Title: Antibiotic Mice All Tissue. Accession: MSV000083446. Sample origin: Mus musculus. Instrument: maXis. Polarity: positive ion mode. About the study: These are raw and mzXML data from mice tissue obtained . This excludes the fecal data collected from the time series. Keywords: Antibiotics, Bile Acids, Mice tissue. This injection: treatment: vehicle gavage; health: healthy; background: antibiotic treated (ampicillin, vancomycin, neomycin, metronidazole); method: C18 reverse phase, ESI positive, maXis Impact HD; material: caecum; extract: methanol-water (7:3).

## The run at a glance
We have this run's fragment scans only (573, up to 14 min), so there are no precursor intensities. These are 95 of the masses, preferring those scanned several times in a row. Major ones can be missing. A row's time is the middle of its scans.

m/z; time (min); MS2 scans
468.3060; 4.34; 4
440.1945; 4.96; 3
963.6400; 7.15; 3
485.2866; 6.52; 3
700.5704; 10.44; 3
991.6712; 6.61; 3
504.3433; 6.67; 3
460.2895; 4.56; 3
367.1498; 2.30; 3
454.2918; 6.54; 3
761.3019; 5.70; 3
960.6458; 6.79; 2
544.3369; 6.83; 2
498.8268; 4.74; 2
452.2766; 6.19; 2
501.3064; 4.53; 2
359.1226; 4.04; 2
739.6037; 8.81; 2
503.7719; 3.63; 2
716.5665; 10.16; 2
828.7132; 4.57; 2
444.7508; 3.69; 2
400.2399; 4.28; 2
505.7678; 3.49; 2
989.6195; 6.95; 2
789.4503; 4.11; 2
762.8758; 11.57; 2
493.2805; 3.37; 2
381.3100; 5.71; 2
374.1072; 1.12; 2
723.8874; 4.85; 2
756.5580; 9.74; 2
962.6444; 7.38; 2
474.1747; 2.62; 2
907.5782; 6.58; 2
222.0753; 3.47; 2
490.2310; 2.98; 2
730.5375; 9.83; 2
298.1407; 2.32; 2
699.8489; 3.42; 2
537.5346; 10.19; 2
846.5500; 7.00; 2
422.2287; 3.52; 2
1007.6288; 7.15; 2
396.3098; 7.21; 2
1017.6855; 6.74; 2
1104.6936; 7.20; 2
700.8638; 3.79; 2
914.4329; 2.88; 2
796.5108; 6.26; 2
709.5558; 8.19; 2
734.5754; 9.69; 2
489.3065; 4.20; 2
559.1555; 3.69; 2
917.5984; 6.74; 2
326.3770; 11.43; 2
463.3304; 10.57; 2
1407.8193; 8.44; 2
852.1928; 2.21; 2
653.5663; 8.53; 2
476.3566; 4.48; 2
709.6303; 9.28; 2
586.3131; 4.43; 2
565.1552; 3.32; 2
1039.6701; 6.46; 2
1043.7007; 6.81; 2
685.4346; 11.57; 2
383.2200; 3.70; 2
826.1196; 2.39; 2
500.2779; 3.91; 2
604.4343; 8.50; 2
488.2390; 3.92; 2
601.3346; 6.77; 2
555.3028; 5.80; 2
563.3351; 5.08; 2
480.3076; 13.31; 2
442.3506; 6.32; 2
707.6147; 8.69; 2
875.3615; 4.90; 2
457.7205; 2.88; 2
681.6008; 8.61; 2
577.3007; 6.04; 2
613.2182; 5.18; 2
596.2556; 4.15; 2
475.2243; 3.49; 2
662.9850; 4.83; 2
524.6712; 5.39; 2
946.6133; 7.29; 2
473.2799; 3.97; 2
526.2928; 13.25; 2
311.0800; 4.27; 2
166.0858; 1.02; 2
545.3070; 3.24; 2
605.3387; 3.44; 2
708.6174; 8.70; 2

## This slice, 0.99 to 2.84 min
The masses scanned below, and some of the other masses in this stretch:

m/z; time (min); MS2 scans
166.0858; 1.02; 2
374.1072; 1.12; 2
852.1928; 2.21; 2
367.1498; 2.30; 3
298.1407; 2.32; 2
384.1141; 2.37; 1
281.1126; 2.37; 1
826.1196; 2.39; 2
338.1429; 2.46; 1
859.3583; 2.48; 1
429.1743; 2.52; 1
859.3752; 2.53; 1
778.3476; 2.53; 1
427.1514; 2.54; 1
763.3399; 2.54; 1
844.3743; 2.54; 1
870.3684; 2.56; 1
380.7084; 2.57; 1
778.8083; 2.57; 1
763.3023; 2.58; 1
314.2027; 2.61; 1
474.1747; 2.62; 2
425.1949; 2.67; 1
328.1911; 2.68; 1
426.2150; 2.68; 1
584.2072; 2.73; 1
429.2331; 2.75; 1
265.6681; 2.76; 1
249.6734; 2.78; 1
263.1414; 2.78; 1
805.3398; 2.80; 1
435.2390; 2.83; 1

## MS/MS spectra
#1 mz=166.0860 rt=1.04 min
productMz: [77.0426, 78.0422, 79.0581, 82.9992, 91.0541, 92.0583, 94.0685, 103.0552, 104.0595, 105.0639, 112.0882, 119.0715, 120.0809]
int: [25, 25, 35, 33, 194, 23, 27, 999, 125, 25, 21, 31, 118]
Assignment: [M+H]+ of C9H11NO2; best candidate, uncertain: Phenylalanine, NC(Cc1ccccc1)C(=O)O. Confidence 0.67.
Chance of each structure for C9H11NO2 [M+H]+: 67% Phenylalanine, NC(Cc1ccccc1)C(=O)O | 33% something else
Peaks: 91.0541 C7H7+ (C2H5NO2 lost) | 103.0552 C8H7+ (CH5NO2 lost) | 120.0809 C8H10N+ (CH2O2 lost)

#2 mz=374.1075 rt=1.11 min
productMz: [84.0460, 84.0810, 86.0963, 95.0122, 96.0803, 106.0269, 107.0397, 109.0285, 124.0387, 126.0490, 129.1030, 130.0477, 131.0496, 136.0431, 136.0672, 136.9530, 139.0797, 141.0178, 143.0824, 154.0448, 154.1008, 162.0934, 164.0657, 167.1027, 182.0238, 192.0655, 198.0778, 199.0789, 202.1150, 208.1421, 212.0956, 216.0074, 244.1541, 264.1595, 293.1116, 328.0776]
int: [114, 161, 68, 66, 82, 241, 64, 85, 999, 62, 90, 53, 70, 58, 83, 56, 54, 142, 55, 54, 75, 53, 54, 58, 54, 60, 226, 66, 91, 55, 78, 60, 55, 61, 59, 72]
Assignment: Best ion formula, uncertain: C15H20NO10+. Confidence 0.54.
Chance of each structure for C15H19NO10 [M+H]+: 7% CC(=O)OCC1OC(N=C=O)C(OC(C)=O)C(OC(C)=O)C1OC(C)=O | 3% CC(=O)OCC1OC(OC(C)=O)C(N=C=O)C(OC(C)=O)C1OC(C)=O | 90% something else
Peaks: 84.0810 C5H10N+ | 86.0963 C5H12N+ | 95.0122 C5H3O2+ | 96.0803 C6H10N+ | 109.0285 C6H5O2+ | 124.0387 C6H6NO2+ | 131.0496 C9H7O+ | 141.0178 C6H5O4+ | 192.0655 C10H10NO3+

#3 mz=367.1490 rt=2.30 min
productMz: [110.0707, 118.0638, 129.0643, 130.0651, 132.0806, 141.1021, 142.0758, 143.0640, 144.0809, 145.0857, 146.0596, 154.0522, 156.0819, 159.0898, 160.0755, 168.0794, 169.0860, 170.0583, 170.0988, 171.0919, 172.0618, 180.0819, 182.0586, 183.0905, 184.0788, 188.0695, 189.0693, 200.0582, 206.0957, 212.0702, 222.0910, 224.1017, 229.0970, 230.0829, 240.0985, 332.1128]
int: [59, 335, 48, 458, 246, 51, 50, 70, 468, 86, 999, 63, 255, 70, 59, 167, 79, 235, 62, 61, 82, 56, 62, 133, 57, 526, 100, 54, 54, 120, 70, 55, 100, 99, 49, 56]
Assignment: Tentative: 1-beta-D-Glucopyranosyl-L-tryptophan (C17H22N2O7, [M+H]+), NC(Cc1cn(C2OC(CO)C(O)C(O)C2O)c2ccccc12)C(=O)O, or a close isomer.
Peaks: 118.0638 C8H8N+ | 130.0651 C9H8N+ | 132.0806 C9H10N+ | 144.0809 C10H10N+ | 146.0596 C9H8NO+ | 156.0819 C11H10N+ | 160.0755 C10H10NO+ | 168.0794 C12H10N+ | 170.0583 C8H10O4+• | 180.0819 C13H10N+ | 182.0586 C12H8NO+ | 183.0905 C12H11N2+ | 188.0695 C11H10NO2+ | 222.0910 C15H12NO+ | 229.0970 C13H13N2O2+ | 332.1128 C17H18NO6+ (H2O + NH3 lost)

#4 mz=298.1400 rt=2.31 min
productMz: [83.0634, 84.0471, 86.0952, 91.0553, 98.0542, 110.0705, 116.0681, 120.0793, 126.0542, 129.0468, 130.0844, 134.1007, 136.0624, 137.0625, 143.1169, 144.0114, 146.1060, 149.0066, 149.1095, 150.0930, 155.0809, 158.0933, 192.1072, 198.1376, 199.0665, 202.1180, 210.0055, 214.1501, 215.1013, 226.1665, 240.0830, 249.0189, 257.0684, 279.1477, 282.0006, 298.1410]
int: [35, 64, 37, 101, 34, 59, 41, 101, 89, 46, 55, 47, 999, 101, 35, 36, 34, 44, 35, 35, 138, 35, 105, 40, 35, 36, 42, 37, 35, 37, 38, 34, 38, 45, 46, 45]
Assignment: Low-mass fragments fit 91.0553 C7H7+. Ranked ion formulas (unconfirmed): C13H20N3O5+ 0.10.

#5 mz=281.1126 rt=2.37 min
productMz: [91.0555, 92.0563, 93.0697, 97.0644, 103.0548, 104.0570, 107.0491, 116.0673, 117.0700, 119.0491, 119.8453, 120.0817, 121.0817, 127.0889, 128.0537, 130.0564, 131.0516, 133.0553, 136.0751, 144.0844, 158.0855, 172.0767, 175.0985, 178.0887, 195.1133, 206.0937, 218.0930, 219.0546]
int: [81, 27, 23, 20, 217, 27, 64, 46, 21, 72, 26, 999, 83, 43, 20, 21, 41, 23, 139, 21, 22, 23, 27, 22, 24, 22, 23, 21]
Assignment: C13H17N2O5+; most likely C13H16N2O5 as [M+H]+. No structure assigned. Confidence 0.94.
Chance of each structure for C13H16N2O5 [M+H]+: 23% H-phe-asp-oh, NC(Cc1ccccc1)C(=O)NC(CC(=O)O)C(=O)O | 4% Asp-Phe, NC(CC(=O)O)C(=O)NC(Cc1ccccc1)C(=O)O | 3% CC(NC(=O)NC(Cc1ccccc1)C(=O)O)C(=O)O (in silico) | 70% something else
Peaks: 103.0548 C8H7+ | 107.0491 C7H7O+ | 119.0491 C8H7O+ | 120.0817 C8H10N+ | 136.0751 C8H10NO+

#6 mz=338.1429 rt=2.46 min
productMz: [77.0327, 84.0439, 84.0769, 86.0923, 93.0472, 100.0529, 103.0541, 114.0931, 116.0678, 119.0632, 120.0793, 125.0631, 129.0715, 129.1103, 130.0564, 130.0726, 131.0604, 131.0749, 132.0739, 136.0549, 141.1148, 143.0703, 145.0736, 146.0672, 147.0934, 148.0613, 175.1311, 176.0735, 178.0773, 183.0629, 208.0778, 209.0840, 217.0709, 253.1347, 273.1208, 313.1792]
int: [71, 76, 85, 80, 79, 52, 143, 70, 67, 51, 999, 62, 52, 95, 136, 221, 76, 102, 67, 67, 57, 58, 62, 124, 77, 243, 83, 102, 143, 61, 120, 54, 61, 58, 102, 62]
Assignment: Low-mass fragments fit 103.0541 C8H7+, 84.0439 C4H6NO+.

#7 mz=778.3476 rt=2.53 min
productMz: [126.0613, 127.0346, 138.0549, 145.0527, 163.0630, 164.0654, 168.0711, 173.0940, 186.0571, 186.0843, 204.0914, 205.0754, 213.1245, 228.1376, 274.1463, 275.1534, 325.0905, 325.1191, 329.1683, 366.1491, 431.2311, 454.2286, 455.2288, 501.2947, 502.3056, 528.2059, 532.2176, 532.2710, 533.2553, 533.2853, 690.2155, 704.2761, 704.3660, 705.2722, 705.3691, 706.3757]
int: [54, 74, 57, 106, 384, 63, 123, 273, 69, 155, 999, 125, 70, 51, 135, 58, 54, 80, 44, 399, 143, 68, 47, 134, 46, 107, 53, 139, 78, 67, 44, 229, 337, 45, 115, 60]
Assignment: Best ion formula, uncertain: C35H56NO18+. Confidence 0.80.
Peaks: 163.0630 C9H9NO2+• | 228.1376 C15H18NO+ | 325.0905 C15H17O8+ | 366.1491 C25H20NO2+ | 431.2311 C24H33NO6+• | 454.2286 C19H36NO11+ | 455.2288 C23H35O9+ | 501.2947 C25H43NO9+• | 528.2059 C24H34NO12+ | 533.2553 C25H41O12+ | 533.2853 C33H41O6+ | 704.2761 C31H46NO17+ (C4H10O lost) | 704.3660 C34H56O15+•

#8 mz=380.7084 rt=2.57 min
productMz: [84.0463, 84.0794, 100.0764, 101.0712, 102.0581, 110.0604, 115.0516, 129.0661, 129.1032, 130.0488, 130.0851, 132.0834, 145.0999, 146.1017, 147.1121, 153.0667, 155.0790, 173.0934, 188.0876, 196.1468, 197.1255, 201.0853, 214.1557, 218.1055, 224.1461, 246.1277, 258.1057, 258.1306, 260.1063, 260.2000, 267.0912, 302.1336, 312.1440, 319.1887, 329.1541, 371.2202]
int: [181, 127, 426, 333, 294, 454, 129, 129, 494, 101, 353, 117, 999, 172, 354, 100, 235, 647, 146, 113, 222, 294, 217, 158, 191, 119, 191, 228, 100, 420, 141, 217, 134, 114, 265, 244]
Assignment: Low-mass fragments fit 147.1121 C6H15N2O2+, 129.1032 C6H13N2O+, 101.0712 C4H9N2O+, 100.0764 C5H10NO+.

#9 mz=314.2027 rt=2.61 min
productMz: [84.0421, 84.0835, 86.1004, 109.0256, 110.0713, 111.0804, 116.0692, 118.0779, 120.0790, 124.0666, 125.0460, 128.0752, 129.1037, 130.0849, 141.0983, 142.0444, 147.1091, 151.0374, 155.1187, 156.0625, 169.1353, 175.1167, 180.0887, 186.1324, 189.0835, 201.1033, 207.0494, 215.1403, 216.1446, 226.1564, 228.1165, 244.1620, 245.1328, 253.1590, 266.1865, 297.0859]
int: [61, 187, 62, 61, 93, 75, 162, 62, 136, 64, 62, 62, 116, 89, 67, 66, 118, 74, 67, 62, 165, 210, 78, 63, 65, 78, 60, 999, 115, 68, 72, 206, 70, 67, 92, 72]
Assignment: Low-mass fragments fit 155.1187 C8H15N2O+.

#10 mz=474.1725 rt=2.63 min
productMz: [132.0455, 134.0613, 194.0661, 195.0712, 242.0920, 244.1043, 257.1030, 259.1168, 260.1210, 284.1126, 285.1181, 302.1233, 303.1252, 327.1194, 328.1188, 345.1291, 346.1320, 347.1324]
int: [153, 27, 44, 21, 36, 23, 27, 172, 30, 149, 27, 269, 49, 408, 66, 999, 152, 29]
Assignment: [M+H]+ of C20H23N7O7, probably Folinic acid, Nc1nc(=O)c2c([nH]1)NCC(CNc1ccc(C(=O)NC(CCC(=O)O)C(=O)O)cc1)N2C=O. Confidence 0.75. Likely class: Carboxylic acids and derivatives.
Chance of each structure for C20H23N7O7 [M+H]+: 75% Folinic acid, Nc1nc(=O)c2c([nH]1)NCC(CNc1ccc(C(=O)NC(CCC(=O)O)C(=O)O)cc1)N2C=O | 5% CN1C(=O)c2nc(N)nc(=O)n2CC1CNc1ccc(C(=O)NC(CCC(=O)O)C(=O)O)cc1 | 3% 10-Formyltetrahydrofolate, Nc1nc2c(c(=O)[nH]1)NC(CN(C=O)c1ccc(C(=O)NC(CCC(=O)O)C(=O)O)cc1)CN2 | 17% something else
Peaks: 132.0455 C8H6NO+ | 345.1291 C15H17N6O4+

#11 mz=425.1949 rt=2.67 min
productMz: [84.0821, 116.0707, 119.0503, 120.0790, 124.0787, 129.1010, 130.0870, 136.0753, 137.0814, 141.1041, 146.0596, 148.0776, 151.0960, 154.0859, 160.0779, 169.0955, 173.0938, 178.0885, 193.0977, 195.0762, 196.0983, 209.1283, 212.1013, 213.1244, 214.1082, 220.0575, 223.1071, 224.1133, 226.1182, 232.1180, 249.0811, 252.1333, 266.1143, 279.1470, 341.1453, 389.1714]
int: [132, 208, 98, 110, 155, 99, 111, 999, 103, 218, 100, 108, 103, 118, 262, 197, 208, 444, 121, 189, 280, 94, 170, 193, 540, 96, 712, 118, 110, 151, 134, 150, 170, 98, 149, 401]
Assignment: Low-mass fragments fit 130.0870 C6H12NO2+, 116.0707 C5H10NO2+.

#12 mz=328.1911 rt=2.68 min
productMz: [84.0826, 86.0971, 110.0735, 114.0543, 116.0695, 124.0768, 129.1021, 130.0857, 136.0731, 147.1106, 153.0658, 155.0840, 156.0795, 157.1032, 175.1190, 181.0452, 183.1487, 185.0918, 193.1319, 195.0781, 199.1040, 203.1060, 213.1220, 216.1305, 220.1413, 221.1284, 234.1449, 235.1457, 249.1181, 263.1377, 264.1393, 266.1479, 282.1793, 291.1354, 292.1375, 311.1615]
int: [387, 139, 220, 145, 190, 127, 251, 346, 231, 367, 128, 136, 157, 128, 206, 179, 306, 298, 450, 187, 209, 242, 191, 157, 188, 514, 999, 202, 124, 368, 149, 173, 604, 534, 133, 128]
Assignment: Low-mass fragments fit 124.0768 C7H10NO+, 116.0695 C5H10NO2+, 86.0971 C5H12N+.

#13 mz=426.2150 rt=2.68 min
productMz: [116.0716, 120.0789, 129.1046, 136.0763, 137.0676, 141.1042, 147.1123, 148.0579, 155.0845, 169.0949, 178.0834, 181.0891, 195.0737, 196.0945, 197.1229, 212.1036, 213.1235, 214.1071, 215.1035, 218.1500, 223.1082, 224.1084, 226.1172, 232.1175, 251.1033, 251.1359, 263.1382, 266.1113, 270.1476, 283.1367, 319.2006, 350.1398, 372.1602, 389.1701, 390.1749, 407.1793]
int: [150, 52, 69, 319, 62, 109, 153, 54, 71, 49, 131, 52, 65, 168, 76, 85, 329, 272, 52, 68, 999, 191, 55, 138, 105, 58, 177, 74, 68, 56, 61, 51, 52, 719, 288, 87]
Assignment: Low-mass fragments fit 147.1123 C6H15N2O2+, 136.0763 C8H10NO+, 116.0716 C5H10NO2+.

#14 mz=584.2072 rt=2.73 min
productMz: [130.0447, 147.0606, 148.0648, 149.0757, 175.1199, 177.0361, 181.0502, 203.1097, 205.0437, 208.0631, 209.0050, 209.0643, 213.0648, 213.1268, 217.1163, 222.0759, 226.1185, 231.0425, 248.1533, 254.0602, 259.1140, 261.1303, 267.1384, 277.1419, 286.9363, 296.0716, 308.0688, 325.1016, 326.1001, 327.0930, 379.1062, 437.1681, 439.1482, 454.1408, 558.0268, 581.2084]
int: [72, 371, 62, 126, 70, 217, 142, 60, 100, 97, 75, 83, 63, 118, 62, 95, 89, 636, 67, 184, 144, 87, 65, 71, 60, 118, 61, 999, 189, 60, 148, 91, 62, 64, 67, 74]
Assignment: C21H38N5O10S2+; most likely C21H37N5O10S2 as [M+H]+. No structure assigned. A better scan would help confirm this. Confidence 0.83.
Chance of each structure for C21H37N5O10S2 [M+H]+: 16% CC(C)(CO)C(O)C(=O)NCCC(=O)NCCSSCC(NC(=O)CCC(N)C(=O)O)C(=O)NCC(=O)O (in silico) | 84% something else
Peaks: 177.0361 C10H9OS+ | 203.1097 C10H19O2S+ | 213.1268 C15H17O+ | 226.1185 C10H16N3O3+ | 248.1533 C9H22N5OS+ | 261.1303 C16H21OS+

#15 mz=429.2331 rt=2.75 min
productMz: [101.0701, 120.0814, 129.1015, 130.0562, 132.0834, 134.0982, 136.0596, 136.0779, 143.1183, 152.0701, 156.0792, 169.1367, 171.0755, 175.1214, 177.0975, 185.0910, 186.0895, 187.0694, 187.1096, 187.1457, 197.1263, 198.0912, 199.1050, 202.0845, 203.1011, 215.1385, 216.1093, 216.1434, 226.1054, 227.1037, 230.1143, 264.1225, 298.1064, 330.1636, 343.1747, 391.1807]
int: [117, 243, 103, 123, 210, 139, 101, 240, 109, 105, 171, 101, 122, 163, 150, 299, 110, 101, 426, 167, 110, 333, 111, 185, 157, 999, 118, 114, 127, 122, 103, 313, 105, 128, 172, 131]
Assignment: Best ion formula, uncertain: C19H33N4O7+. A better scan would help confirm this. Confidence 0.73.
Peaks: 101.0701 C4H9N2O+ | 120.0814 C8H10N+ | 129.1015 C6H13N2O+ | 136.0596 C4H10NO4+ | 143.1183 C7H15N2O+ | 152.0701 C8H10NO2+ | 171.0755 C7H11N2O3+ | 177.0975 C5H13N4O3+ | 185.0910 C8H13N2O3+ | 187.1096 C11H13N3+• | 198.0912 C13H12NO+ | 199.1050 C4H15N4O5+ | 203.1011 C8H15N2O4+ | 215.1385 C10H19N2O3+ | 227.1037 C10H15N2O4+ | 230.1143 C9H16N3O4+ | 264.1225 C14H18NO4+ | 298.1064 C14H18O7+• | 330.1636 C14H24N3O6+ (C5H9NO lost)

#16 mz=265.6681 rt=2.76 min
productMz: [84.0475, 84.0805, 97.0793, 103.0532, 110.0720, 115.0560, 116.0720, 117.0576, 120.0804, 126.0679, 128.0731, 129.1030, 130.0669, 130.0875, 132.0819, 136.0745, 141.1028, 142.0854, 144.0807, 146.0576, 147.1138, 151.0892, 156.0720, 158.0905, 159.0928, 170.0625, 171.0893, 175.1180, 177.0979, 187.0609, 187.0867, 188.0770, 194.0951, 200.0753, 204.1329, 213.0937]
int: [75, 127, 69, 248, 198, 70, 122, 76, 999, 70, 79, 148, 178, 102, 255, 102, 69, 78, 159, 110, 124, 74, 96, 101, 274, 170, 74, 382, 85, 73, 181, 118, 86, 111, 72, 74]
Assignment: Not annotated.

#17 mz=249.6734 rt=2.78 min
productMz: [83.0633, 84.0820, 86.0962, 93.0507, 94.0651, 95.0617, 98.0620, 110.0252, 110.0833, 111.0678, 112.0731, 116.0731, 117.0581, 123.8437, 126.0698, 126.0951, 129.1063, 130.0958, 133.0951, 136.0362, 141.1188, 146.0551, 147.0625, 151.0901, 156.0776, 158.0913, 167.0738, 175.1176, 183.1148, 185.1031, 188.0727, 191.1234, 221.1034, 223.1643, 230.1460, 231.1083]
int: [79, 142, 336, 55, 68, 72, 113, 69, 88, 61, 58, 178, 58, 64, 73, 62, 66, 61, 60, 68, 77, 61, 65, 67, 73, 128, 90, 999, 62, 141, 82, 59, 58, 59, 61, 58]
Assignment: Not annotated.

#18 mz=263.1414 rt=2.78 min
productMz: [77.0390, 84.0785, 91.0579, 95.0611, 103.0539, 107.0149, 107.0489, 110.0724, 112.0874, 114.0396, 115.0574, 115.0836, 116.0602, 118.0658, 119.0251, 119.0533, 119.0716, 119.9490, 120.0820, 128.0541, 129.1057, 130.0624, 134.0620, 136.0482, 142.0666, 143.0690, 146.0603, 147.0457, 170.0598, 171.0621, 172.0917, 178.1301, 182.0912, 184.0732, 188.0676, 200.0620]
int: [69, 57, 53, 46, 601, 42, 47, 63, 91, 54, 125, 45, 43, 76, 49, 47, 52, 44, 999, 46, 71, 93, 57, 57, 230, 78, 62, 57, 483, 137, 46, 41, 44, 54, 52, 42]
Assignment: Low-mass fragments fit 118.0658 C8H8N+, 103.0539 C8H7+, 77.0390 C6H5+.

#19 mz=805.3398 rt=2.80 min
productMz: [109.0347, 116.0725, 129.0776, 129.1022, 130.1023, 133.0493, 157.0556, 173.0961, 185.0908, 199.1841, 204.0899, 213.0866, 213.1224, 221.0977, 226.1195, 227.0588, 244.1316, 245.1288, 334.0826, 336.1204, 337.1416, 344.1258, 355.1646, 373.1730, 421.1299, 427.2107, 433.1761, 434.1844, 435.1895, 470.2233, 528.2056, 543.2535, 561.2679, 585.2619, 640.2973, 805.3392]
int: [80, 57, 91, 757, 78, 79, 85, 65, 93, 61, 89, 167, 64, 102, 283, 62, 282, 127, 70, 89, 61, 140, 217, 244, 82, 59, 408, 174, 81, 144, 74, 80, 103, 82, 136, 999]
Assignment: Best ion formula, uncertain: C32H53N8O14S+. Confidence 0.58.
Peaks: 129.0776 C4H9N4O+ | 129.1022 C6H13N2O+ | 133.0493 C5H9O4+ | 173.0961 C12H13O+ | 226.1195 C10H16N3O3+ | 805.3392 C32H53N8O14S+ (precursor)

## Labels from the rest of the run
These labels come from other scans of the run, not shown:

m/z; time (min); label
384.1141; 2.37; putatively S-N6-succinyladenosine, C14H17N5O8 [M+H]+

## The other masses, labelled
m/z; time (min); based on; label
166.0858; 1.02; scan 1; tentatively Phenylalanine, C9H11NO2 [M+H]+
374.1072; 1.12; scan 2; tentatively C15H20NO10+
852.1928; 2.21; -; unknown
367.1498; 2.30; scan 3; tentatively 1-beta-D-Glucopyranosyl-L-tryptophan or an isomer, C17H22N2O7 [M+H]+
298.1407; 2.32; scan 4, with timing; probably [M+NH4]+ of the molecule that gives 281.1126 (C13H16N2O5)
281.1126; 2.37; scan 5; probably C13H16N2O5 [M+H]+
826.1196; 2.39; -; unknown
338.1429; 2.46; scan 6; unknown
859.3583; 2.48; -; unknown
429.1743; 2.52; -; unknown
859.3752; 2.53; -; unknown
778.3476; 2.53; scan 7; tentatively C35H56NO18+
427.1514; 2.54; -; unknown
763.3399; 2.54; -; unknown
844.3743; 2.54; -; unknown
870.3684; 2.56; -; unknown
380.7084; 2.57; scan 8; unknown
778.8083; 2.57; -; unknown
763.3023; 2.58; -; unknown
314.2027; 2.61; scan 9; unknown
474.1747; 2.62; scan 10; likely Folinic acid, C20H23N7O7 [M+H]+
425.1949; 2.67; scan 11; unknown
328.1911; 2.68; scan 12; unknown
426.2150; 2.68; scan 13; unknown
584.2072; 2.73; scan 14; probably C21H37N5O10S2 [M+H]+
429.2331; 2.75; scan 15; tentatively C19H33N4O7+
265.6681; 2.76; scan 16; unknown
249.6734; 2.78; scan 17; unknown
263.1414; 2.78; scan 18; unknown
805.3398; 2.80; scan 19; tentatively C32H53N8O14S+
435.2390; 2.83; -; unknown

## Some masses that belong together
- At 2.37 min, 2 masses probably come from one molecule, C13H16N2O5: 281.1126 [M+H]+ and 298.1407 [M+NH4]+.